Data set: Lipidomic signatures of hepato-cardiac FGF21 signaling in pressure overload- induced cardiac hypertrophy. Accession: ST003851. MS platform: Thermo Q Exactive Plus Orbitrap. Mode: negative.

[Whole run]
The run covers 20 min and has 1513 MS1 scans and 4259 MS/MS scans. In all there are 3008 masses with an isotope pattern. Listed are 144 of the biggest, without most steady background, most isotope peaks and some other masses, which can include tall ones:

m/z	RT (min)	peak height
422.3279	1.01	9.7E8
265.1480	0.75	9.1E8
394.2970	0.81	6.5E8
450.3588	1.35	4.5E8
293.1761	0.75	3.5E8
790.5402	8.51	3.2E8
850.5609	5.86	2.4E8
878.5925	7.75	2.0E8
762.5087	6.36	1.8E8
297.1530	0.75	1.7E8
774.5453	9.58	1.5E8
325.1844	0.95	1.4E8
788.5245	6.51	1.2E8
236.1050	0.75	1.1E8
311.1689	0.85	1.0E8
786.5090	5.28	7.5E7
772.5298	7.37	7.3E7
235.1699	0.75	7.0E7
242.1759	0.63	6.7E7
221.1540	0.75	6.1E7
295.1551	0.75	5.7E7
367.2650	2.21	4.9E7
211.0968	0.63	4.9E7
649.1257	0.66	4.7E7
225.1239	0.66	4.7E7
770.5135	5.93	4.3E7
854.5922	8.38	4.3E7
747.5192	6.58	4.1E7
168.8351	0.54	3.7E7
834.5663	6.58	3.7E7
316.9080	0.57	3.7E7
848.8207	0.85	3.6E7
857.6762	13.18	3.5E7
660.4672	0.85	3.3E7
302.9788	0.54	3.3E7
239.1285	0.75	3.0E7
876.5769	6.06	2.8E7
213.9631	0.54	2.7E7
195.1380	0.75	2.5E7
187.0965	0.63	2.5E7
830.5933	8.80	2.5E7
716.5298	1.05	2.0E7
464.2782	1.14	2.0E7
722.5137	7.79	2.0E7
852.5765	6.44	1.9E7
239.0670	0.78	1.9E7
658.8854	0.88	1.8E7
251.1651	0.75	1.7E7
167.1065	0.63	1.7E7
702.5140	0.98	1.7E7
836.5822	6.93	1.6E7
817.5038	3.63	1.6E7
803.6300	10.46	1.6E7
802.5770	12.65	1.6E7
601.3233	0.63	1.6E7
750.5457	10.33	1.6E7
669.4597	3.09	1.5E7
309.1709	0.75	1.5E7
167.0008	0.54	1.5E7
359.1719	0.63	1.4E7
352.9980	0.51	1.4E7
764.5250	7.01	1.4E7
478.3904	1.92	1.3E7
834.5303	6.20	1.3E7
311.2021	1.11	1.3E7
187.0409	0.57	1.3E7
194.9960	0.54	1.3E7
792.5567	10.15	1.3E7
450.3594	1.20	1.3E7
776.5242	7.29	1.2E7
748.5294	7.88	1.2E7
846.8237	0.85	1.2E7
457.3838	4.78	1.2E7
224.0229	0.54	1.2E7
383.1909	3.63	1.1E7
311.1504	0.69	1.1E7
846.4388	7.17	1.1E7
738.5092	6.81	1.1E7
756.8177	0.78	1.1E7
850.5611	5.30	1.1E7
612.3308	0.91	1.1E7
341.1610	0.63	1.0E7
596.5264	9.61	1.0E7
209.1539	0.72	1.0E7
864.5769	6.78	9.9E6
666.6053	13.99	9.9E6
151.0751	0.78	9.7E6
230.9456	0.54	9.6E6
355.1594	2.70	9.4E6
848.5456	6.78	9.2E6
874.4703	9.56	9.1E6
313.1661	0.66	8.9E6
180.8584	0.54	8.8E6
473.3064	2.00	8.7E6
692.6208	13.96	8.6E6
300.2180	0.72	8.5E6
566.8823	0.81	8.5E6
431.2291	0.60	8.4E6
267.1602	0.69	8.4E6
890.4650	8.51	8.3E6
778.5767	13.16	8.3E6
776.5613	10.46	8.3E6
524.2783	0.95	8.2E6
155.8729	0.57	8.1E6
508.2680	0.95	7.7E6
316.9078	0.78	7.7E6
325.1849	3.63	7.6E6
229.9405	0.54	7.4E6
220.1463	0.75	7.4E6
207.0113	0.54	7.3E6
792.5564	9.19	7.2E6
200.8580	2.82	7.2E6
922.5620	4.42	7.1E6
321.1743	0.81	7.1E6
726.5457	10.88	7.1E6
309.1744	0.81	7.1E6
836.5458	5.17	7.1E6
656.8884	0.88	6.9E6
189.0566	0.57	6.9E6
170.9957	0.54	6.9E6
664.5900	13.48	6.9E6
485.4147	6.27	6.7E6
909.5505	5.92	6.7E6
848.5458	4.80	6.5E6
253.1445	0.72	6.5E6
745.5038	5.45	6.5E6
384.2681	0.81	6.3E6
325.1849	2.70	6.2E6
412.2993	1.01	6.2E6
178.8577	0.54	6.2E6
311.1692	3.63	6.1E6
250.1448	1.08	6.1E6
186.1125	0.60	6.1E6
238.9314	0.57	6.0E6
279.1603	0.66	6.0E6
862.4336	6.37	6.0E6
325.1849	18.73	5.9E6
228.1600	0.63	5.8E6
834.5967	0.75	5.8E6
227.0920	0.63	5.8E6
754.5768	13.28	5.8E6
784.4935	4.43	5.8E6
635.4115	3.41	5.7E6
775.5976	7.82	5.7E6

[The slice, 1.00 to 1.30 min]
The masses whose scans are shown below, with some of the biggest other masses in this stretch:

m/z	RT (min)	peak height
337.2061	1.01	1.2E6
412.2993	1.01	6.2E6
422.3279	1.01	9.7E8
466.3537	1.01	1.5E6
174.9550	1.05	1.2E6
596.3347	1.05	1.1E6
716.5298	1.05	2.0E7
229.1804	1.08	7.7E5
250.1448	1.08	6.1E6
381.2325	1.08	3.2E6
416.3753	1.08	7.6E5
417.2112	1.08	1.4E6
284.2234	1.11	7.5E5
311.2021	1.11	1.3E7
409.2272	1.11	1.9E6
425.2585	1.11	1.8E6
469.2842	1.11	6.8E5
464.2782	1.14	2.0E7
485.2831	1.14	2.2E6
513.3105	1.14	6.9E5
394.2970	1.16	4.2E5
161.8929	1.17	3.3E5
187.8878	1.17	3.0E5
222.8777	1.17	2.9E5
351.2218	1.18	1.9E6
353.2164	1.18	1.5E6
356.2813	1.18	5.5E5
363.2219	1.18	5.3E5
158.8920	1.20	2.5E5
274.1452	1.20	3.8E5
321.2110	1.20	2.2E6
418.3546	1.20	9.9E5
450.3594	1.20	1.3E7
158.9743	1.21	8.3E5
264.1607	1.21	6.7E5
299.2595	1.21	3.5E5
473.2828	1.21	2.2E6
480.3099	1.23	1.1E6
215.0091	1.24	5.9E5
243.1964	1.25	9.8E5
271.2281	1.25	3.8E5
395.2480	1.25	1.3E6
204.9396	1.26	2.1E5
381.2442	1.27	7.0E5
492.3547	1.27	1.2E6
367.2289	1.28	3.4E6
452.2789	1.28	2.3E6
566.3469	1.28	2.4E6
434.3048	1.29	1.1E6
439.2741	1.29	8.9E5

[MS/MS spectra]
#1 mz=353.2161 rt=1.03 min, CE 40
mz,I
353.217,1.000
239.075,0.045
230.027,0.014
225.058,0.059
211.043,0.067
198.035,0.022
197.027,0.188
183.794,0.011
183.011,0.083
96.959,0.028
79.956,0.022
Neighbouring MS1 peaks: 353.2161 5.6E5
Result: C20H33O3S-; most likely C20H34O3S as [M-H]-. No structure assigned.
Assigned peaks: 353.217: C20H33O3S- (precursor); 239.075: C12H15O3S-; 225.058: C11H13O3S-; 211.043: C10H11O3S-; 198.035: C9H10O3S-•; 197.027: C9H9O3S-; 183.011: C8H7O3S-

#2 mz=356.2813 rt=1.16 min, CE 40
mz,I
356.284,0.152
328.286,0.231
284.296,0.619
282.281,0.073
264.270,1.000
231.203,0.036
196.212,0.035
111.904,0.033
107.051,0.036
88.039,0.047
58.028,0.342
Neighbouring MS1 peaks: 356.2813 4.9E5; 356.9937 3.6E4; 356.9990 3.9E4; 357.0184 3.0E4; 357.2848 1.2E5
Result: Best ion formula, uncertain: C20H38NO4-.
Assigned peaks: 356.284: C20H38NO4- (precursor); 328.286: C19H38NO3-; 284.296: C18H38NO-; 264.270: C18H34N-

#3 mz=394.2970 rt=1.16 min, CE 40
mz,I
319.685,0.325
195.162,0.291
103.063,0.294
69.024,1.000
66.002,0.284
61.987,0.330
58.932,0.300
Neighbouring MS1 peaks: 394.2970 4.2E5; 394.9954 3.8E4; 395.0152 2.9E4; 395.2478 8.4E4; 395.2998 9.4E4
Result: Best ion formula, uncertain: C23H40NO4-. Some main peaks are unassigned, so the spectrum may be mixed.

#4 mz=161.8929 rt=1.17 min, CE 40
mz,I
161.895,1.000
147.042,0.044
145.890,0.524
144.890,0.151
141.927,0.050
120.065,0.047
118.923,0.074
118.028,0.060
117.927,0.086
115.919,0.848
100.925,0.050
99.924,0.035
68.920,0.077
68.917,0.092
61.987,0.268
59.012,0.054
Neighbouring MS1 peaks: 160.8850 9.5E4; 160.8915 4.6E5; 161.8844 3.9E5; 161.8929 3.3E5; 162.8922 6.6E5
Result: Reads as inorganic or metal-containing ion. The spectrum may be mixed.

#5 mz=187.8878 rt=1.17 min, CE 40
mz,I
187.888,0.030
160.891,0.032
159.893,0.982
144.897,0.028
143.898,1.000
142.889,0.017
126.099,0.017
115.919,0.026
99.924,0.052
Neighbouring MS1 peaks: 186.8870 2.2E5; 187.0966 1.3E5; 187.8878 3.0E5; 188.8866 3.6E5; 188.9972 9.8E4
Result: Reads as inorganic or metal-containing ion.

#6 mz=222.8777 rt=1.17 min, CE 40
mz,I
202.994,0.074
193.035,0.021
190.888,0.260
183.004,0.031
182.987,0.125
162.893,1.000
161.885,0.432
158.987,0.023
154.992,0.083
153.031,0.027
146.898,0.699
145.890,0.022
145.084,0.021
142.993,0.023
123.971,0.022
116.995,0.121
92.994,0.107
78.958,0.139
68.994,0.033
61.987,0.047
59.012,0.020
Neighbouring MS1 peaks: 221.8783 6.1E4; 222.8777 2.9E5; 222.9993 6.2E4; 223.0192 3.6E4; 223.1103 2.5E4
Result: Reads as inorganic or metal-containing ion.

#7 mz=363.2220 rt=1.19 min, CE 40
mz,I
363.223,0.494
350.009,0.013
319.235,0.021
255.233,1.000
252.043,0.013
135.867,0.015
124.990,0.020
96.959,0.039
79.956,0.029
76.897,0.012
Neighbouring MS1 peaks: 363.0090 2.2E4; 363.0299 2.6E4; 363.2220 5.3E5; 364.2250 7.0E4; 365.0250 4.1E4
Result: Best ion formula, uncertain: C18H35O5S-. This ion alone may not settle the call.
Assigned peaks: 363.223: C18H35O5S- (precursor); 255.233: C16H31O2-

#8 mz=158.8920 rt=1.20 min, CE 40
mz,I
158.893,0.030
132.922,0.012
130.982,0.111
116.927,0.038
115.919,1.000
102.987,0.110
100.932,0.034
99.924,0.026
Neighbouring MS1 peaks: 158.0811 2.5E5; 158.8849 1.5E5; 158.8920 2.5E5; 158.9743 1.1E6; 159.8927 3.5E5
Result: Reads as inorganic or metal-containing ion. The spectrum may be mixed.

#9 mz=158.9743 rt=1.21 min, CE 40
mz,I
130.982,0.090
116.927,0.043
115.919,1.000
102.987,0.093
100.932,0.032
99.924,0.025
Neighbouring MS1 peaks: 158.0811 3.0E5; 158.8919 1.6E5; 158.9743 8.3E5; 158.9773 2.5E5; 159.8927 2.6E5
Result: Reads as inorganic or metal-containing ion.

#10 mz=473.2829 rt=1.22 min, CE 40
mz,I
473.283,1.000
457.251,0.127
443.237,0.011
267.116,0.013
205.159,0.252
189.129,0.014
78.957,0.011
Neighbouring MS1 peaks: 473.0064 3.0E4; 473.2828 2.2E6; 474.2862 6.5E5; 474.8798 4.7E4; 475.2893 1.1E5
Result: C28H42O4P-; most likely C28H43O4P as [M-H]-. No structure assigned.
Ranked candidates for C28H43O4P [M-H]-: bis(2,4-ditert-butylphenyl) hydrogen phosphate, CC(C)(C)c1ccc(OP(=O)(O)Oc2ccc(C(C)(C)C)cc2C(C)(C)C)c(C(C)(C)C)c1 (44%); bis(3,5-ditert-butyl-4-hydroxyphenyl)phosphinic acid, CC(C)(C)c1cc(P(=O)(O)c2cc(C(C)(C)C)c(O)c(C(C)(C)C)c2)cc(C(C)(C)C)c1O (11%); bis(3,5-ditert-butylphenyl) hydrogen phosphate, CC(C)(C)c1cc(OP(=O)(O)Oc2cc(C(C)(C)C)cc(C(C)(C)C)c2)cc(C(C)(C)C)c1 (4%); none of these (41%)
Assigned peaks: 473.283: C28H42O4P- (precursor); 457.251: C27H38O4P-; 267.116: C14H20O3P-; 205.159: C14H21O-; 189.129: C13H17O-

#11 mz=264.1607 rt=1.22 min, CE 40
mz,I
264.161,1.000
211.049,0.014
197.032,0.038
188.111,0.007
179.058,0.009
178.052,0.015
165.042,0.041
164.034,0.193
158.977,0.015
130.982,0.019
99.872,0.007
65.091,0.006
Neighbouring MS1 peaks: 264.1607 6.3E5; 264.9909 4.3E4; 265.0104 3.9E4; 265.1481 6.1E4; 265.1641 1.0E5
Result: Best ion formula, uncertain: C15H22NO3-.
Assigned peaks: 264.161: C15H22NO3- (precursor); 178.052: C9H8NO3-; 165.042: C8H7NO3-•; 164.034: C8H6NO3-

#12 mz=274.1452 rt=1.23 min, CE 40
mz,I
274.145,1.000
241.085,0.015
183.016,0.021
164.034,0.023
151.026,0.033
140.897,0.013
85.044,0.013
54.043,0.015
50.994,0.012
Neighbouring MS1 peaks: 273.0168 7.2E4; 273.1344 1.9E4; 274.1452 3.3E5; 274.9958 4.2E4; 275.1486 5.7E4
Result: Best ion formula, uncertain: C16H20NO3-.

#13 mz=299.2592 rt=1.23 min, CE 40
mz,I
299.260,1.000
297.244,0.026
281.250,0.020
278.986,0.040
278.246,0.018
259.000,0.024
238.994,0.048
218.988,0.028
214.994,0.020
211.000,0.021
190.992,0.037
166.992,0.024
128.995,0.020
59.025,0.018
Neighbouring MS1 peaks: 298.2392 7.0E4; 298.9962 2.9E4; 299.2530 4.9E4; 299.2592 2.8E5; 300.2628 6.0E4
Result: Best ion formula, uncertain: C18H35O3-.

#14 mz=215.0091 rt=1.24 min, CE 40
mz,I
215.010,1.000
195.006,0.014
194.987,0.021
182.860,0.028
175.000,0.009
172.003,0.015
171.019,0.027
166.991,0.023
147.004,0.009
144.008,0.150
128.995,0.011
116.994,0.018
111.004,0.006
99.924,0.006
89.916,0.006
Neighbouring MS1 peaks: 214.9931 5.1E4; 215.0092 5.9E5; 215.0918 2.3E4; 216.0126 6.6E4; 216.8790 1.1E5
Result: Reads as metal adduct ion.

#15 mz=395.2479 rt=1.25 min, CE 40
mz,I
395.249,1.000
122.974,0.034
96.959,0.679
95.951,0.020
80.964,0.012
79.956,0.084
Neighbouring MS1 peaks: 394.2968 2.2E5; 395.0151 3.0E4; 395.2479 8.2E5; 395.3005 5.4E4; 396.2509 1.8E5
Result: C19H39O6S-; most likely C19H40O6S as [M-H]-. No structure assigned.

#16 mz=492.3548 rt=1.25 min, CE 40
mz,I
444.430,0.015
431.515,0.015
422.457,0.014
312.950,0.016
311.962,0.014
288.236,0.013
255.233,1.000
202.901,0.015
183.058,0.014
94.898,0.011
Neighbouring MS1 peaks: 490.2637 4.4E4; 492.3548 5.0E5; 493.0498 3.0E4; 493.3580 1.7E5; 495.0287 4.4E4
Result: Formula candidates: C25H50NO8-, score 0.83.

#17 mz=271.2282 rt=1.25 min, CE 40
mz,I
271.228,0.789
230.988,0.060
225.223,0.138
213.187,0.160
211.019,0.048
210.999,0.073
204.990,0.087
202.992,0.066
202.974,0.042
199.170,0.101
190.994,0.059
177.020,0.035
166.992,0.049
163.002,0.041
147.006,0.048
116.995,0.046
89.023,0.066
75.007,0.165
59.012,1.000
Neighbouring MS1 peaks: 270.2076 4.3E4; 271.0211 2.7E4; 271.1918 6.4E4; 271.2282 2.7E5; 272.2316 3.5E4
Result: Best ion formula, uncertain: C16H31O3-.

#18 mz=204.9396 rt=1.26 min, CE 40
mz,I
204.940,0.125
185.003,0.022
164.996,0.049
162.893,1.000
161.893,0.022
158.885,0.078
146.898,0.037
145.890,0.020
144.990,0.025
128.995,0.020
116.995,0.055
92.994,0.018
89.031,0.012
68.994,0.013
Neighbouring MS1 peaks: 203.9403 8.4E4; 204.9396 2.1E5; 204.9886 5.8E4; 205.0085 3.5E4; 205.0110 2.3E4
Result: Reads as inorganic or metal-containing ion.

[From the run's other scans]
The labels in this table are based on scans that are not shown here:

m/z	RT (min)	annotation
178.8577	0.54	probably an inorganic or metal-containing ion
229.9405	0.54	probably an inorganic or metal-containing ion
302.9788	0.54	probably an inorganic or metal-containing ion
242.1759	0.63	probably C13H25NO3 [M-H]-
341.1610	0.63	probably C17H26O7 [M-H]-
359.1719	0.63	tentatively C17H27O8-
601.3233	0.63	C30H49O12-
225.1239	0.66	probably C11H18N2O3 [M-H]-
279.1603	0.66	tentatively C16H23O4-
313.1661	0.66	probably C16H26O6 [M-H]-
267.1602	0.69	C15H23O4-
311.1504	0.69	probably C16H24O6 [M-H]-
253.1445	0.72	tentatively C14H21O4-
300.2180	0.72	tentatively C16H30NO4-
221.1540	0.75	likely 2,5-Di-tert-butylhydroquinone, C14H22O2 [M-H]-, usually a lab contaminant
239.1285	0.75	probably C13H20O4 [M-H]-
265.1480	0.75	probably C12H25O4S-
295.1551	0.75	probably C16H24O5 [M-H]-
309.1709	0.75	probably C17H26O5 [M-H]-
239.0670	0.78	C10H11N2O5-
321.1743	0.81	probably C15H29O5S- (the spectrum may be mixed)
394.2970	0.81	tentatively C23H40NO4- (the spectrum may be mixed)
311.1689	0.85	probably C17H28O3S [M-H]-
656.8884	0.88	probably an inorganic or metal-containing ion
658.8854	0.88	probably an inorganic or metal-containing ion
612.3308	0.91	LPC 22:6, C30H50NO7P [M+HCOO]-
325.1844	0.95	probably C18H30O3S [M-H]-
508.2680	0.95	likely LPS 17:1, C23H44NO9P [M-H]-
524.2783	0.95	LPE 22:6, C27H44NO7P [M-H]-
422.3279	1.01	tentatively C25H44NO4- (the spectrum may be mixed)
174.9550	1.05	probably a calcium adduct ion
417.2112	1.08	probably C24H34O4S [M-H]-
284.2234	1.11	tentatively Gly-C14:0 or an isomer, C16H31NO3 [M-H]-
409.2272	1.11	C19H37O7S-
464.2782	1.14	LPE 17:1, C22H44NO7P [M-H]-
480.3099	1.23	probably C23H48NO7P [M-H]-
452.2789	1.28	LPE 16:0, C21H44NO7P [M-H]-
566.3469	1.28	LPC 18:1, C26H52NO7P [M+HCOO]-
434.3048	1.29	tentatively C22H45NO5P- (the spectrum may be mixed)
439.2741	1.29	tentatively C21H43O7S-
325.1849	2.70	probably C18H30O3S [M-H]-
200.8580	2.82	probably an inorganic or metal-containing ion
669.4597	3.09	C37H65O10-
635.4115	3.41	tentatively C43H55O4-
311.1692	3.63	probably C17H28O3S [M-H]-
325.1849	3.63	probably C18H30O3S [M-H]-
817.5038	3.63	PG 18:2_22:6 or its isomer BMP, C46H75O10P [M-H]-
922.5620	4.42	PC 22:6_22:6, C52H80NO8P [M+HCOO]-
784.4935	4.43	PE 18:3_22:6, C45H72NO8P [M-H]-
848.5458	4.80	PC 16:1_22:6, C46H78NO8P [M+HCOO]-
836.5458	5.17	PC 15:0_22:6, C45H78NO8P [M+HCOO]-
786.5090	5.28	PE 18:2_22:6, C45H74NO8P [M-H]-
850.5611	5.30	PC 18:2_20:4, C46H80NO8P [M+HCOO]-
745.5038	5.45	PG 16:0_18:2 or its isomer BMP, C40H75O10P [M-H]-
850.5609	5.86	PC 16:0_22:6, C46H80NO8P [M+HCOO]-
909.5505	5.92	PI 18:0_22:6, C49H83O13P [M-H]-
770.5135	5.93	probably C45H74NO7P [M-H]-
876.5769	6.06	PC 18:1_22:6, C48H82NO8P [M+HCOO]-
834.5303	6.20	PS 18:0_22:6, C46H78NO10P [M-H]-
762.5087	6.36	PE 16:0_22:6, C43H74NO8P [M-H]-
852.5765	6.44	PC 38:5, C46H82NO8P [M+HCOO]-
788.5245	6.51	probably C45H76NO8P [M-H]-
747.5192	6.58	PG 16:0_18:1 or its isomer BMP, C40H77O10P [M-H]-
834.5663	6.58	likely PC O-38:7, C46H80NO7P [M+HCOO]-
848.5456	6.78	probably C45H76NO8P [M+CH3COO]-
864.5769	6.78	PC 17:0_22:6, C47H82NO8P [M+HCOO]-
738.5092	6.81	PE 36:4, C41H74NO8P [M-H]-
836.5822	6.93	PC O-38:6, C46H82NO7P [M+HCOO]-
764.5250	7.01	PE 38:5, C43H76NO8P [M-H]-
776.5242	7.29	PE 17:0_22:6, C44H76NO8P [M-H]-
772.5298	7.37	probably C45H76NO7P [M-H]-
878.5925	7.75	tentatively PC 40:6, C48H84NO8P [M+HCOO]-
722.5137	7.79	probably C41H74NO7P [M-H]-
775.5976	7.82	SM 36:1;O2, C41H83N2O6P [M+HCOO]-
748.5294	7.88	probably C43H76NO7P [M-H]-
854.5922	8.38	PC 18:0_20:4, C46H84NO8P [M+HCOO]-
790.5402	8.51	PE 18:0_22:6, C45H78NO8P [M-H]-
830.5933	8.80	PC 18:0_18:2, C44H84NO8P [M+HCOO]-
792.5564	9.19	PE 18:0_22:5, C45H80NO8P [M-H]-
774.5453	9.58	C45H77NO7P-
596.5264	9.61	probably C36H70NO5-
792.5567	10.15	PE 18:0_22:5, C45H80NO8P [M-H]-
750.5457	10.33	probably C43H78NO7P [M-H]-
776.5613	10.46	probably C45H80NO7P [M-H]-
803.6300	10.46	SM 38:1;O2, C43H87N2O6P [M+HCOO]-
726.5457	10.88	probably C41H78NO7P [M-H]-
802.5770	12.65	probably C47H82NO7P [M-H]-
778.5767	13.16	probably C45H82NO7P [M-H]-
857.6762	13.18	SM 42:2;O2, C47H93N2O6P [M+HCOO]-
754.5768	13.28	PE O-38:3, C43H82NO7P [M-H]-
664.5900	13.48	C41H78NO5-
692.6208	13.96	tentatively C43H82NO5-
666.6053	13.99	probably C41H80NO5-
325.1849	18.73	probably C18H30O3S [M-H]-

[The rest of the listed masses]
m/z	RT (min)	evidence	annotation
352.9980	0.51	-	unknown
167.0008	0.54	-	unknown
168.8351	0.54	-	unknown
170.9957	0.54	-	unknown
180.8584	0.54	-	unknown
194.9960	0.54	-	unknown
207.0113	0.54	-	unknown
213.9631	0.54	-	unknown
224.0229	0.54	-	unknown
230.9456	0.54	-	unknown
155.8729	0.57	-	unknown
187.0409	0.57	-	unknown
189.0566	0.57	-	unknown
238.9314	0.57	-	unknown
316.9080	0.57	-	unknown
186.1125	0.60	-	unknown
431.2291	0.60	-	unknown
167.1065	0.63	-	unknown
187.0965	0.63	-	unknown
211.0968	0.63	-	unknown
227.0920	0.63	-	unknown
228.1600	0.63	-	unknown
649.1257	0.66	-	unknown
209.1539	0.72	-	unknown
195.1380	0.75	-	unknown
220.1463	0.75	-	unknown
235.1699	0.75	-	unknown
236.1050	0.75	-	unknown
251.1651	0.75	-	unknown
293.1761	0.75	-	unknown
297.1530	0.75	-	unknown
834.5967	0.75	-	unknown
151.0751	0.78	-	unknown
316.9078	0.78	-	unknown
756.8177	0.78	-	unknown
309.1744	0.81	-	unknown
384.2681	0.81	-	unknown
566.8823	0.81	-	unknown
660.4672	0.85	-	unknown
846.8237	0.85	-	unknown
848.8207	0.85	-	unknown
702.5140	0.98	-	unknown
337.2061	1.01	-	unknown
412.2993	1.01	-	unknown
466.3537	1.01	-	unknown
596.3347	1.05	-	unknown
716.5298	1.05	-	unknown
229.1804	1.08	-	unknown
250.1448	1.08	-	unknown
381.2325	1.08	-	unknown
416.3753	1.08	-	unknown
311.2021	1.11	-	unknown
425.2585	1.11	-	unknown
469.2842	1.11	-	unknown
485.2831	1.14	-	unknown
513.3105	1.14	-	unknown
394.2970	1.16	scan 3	tentatively C23H40NO4- (the spectrum may be mixed)
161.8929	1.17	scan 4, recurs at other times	probably an inorganic or metal-containing ion (perhaps background, or a peak's tail)
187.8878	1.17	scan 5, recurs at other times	probably an inorganic or metal-containing ion (perhaps background, or a peak's tail)
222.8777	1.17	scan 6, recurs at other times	probably an inorganic or metal-containing ion (perhaps background, or a peak's tail)
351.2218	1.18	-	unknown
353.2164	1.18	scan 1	probably C20H34O3S [M-H]-
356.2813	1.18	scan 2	tentatively C20H38NO4-
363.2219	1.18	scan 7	tentatively C18H35O5S-
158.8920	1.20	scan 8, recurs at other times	probably an inorganic or metal-containing ion (perhaps background, or a peak's tail)
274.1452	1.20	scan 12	tentatively C16H20NO3-
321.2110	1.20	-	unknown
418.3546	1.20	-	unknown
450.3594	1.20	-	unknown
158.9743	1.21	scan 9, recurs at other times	probably an inorganic or metal-containing ion (perhaps background, or a peak's tail)
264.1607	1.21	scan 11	tentatively C15H22NO3-
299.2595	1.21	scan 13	tentatively C18H35O3-
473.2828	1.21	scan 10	probably C28H43O4P [M-H]-
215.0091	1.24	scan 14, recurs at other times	probably a metal adduct ion (perhaps background, or a peak's tail)
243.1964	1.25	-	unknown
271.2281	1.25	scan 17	tentatively C16H31O3-
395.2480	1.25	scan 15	probably C19H40O6S [M-H]-
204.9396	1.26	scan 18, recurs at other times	probably an inorganic or metal-containing ion (perhaps background, or a peak's tail)
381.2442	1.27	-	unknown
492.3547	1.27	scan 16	unknown
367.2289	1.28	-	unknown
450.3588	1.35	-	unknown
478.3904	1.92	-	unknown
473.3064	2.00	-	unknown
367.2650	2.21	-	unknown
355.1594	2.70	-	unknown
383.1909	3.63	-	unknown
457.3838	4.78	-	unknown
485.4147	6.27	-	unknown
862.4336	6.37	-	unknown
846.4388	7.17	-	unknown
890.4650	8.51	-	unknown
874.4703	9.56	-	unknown